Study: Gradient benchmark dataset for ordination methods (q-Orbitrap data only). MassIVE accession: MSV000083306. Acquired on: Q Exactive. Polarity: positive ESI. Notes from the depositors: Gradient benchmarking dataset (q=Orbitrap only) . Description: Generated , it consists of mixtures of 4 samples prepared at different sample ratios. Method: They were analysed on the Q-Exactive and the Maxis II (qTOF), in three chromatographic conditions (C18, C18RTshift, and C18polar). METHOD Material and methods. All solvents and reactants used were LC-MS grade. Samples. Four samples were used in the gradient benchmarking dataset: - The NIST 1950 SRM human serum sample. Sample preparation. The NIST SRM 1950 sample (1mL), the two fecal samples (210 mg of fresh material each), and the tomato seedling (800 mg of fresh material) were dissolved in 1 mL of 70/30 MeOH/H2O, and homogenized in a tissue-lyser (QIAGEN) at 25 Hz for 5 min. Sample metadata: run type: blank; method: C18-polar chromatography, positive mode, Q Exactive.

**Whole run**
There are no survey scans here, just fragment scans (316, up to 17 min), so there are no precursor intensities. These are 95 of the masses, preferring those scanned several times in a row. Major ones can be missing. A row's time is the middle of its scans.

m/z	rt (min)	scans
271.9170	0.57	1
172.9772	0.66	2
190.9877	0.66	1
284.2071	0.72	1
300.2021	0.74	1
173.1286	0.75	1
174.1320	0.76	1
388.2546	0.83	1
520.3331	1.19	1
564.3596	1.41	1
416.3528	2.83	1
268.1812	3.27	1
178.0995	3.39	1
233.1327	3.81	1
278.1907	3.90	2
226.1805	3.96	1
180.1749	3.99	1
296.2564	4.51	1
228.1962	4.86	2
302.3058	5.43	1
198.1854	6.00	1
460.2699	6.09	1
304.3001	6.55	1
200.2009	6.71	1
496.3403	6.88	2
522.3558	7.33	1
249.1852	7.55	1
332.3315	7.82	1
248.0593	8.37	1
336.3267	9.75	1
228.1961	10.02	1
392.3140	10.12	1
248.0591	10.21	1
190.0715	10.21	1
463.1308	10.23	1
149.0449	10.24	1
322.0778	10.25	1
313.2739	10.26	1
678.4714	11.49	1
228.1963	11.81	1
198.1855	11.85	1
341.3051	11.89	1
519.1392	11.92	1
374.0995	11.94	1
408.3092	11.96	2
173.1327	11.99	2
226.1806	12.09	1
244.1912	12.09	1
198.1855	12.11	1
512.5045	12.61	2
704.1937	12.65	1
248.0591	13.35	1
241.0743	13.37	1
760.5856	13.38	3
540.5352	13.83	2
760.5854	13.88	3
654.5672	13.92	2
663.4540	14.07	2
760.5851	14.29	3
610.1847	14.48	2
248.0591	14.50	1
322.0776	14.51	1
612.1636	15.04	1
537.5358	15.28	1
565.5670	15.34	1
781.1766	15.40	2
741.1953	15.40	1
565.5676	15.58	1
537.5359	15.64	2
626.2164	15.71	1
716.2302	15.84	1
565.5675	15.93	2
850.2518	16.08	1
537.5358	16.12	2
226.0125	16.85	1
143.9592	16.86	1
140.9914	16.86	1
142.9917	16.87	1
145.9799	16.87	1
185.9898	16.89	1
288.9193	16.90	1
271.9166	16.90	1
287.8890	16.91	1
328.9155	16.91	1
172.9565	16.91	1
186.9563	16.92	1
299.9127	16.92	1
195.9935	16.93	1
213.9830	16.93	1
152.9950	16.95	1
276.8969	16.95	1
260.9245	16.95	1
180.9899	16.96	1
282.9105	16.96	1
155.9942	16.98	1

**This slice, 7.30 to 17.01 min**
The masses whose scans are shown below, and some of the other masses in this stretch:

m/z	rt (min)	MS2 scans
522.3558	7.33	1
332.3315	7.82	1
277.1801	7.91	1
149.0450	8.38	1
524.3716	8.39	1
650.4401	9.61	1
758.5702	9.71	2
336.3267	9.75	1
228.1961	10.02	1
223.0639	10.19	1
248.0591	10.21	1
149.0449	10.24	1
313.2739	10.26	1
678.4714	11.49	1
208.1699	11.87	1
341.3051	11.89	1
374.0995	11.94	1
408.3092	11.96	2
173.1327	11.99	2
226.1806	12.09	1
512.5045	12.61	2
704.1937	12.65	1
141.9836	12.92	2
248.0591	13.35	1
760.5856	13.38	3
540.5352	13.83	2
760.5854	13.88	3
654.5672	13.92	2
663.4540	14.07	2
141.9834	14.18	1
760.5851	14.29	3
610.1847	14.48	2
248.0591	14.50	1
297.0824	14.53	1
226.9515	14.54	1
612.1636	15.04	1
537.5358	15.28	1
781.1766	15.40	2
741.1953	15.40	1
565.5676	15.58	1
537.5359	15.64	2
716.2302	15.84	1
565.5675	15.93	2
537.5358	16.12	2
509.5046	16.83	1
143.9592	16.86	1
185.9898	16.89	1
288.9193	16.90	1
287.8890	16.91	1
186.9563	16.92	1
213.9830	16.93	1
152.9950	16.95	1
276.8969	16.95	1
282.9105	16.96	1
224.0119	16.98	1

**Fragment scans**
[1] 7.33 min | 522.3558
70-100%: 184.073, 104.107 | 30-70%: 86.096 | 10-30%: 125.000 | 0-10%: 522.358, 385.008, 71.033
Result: lysophosphatidylcholine; LPC 18:1; C26H52NO7P; [M+H]+. The chain is known only by its carbons and double bonds.
Peak assignments:
86.096: C5H12N+
104.107: C5H14NO+
125.000: C2H6O4P+
184.073: C5H15NO4P+
522.358: C26H53NO7P+ (precursor)

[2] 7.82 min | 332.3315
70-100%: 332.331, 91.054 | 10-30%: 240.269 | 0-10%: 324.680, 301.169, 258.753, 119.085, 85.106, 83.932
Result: [M]+ of C23H42N: Benzyl-dimethyl-tetradecylammonium, CCCCCCCCCCCCCC[N+](C)(C)Cc1ccccc1, or an isomer much like it. Confidence 0.96. Likely class: Benzene and substituted derivatives.
Peak assignments:
91.054: C7H7+
119.085: C9H11+
240.269: C16H34N+ (C7H8 lost)
332.331: C23H42N+ (precursor)

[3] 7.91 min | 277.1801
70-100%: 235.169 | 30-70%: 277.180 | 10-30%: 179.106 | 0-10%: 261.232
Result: The ion is C17H25O3+. Confidence 0.98.
Peak assignments:
179.106: C11H15O2+ (C6H10O lost)
235.169: C15H23O2+ (C2H2O lost)
277.180: C17H25O3+ (precursor)

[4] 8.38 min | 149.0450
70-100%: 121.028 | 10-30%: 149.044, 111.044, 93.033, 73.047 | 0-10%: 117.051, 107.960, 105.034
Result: Small ions: 111.044 C6H7O2+. No formula scored well. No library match.

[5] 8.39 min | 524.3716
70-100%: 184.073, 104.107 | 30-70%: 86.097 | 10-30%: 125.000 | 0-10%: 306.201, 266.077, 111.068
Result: Fragments are those of a lysophosphatidylcholine. Mass fits LPC 18:0, C26H54NO7P, as [M+H]+. Branching and the place of the chain on the backbone are not determined.
Peak assignments:
86.097: C5H12N+
104.107: C5H14NO+
125.000: C2H6O4P+
184.073: C5H15NO4P+

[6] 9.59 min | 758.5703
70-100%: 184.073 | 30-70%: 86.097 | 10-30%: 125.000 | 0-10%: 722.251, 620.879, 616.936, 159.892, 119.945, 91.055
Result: Lipid: PC 34:2 (C42H80NO8P, [M+H]+).
Peak assignments:
86.097: C5H12N+
125.000: C2H6O4P+
184.073: C5H15NO4P+

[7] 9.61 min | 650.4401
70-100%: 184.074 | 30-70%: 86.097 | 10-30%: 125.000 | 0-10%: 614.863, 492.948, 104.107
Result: [M]+ of PC 25:1;O, C33H65NO9P. Confidence 0.98.
Peak assignments:
86.097: C5H12N+
125.000: C2H6O4P+
184.074: C5H15NO4P+

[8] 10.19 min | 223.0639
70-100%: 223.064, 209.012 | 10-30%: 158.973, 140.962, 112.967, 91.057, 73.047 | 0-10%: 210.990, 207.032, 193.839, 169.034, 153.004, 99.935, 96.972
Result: Reads as metal adduct ion. Confidence 0.84.

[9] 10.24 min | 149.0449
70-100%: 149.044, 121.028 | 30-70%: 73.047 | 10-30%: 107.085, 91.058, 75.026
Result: Best ion formula, uncertain: C5H9O5+.

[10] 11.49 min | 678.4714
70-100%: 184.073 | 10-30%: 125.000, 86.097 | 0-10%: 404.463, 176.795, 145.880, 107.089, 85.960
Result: Ion C35H69NO9P+, likely [M+H]+ of C35H68NO9P; structure open. Confidence 0.82. Likely class: Glycerophospholipids.
Peak assignments:
86.097: C5H12N+
125.000: C2H6O4P+
184.073: C5H15NO4P+

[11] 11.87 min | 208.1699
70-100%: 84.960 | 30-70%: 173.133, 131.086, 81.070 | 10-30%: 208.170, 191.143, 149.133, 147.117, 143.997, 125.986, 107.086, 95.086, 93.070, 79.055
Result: Best ion formula, uncertain: C13H22NO+. Confidence 0.71.
Peak assignments:
79.055: C6H7+
81.070: C6H9+
93.070: C7H9+
95.086: C7H11+
107.086: C8H11+
131.086: C10H11+
147.117: C11H15+ (C2H7NO lost)
149.133: C11H17+ (C2H5NO lost)
173.133: C13H17+ (H2O + NH3 lost)
191.143: C13H19O+ (NH3 lost)
208.170: C13H22NO+ (precursor)

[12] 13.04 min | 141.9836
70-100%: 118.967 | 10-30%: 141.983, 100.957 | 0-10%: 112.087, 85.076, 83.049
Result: Reads as inorganic or metal-containing ion. Confidence 0.65.

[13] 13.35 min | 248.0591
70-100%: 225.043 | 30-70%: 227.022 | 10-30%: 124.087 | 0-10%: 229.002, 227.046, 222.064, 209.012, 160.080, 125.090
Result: Reads as siloxane background ion. Confidence 0.95.

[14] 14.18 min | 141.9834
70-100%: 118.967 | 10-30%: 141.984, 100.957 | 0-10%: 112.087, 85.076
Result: Reads as inorganic or metal-containing ion. Confidence 0.65.

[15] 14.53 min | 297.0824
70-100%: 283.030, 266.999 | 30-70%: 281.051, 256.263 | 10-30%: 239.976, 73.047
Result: Probably not a sample metabolite as such: iron adduct ion, FeC10H25O4S+. Confidence 0.68.

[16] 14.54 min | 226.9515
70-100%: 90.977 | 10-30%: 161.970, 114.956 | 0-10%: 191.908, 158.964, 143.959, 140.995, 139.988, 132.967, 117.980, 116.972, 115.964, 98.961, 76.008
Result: Reads as salt cluster ion. Confidence 0.80.

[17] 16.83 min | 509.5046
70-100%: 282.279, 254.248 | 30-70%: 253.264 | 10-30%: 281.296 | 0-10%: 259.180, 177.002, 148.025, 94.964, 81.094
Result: [M+H]+ of C32H64N2O2; a weak lead is N-[2-(tetradecanoylamino)ethyl]hexadecanamide, CCCCCCCCCCCCCCCC(=O)NCCNC(=O)CCCCCCCCCCCCC or something close to it. Confidence 0.50. Likely class: Fatty Acyls.
Peak assignments:
253.264: C16H33N2+
254.248: C16H32NO+
281.296: C18H37N2+
282.279: C18H36NO+
Structure candidates for C32H64N2O2 [M+H]+, most likely first:
N-[2-(tetradecanoylamino)ethyl]hexadecanamide, CCCCCCCCCCCCCCCC(=O)NCCNC(=O)CCCCCCCCCCCCC (49%)
something else (51%)

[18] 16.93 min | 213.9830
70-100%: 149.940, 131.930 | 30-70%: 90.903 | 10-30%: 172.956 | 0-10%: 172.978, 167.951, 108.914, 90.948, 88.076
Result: Reads as inorganic or metal-containing ion. Confidence 0.80.

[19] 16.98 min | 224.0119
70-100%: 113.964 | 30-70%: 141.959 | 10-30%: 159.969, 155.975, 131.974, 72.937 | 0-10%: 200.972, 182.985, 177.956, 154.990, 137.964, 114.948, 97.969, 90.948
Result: Reads as inorganic or metal-containing ion. Confidence 0.80.

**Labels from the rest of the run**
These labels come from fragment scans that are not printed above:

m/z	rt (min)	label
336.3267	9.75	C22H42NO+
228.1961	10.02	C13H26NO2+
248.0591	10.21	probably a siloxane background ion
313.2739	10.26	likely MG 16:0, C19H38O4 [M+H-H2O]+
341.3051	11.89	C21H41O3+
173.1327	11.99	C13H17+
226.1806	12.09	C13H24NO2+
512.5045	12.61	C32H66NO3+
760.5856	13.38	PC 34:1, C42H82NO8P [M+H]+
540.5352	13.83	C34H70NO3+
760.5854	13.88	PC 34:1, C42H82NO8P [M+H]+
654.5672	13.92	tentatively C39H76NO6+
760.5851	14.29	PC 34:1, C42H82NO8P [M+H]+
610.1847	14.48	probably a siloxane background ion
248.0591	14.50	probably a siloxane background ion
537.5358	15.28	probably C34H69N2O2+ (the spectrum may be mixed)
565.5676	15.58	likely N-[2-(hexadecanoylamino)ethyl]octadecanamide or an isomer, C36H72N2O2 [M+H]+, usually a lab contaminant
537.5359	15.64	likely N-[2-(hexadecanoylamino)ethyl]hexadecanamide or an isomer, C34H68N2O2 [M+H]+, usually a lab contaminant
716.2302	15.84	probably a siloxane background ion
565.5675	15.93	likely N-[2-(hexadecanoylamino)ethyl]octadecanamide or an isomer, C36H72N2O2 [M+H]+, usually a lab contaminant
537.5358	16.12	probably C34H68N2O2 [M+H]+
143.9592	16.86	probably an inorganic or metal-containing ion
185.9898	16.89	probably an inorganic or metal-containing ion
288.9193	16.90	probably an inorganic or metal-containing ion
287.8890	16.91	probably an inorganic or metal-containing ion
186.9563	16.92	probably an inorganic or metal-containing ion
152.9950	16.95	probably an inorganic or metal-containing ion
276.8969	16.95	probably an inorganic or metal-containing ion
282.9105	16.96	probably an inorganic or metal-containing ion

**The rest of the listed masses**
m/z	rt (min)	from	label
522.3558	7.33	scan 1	LPC 18:1, C26H52NO7P [M+H]+
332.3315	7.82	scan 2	Benzyl-dimethyl-tetradecylammonium or an isomer, C23H42N [M]+, usually a lab contaminant
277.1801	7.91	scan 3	C17H25O3+
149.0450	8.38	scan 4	unknown
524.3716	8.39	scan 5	LPC 18:0, C26H54NO7P [M+H]+
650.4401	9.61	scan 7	PC 25:1;O, C33H65NO9P [M]+
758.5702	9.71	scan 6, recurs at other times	PC 34:2, C42H80NO8P [M+H]+ (perhaps background, or a peak's tail)
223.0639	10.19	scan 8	probably a metal adduct ion
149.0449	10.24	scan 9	tentatively C5H9O5+
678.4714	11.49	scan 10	probably C35H68NO9P [M+H]+
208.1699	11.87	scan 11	tentatively C13H22NO+
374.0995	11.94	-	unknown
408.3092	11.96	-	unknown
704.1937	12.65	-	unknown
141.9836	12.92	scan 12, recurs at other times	probably an inorganic or metal-containing ion (perhaps background, or a peak's tail)
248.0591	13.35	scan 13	probably a siloxane background ion
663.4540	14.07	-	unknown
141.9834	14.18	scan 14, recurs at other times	probably an inorganic or metal-containing ion (perhaps background, or a peak's tail)
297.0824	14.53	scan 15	probably an iron adduct ion
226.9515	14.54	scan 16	probably a salt cluster ion
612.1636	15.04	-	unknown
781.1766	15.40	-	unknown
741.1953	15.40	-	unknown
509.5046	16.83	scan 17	tentatively N-[2-(tetradecanoylamino)ethyl]hexadecanamide or an isomer, C32H64N2O2 [M+H]+, usually a lab contaminant
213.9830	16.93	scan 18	probably an inorganic or metal-containing ion
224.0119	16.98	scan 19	probably an inorganic or metal-containing ion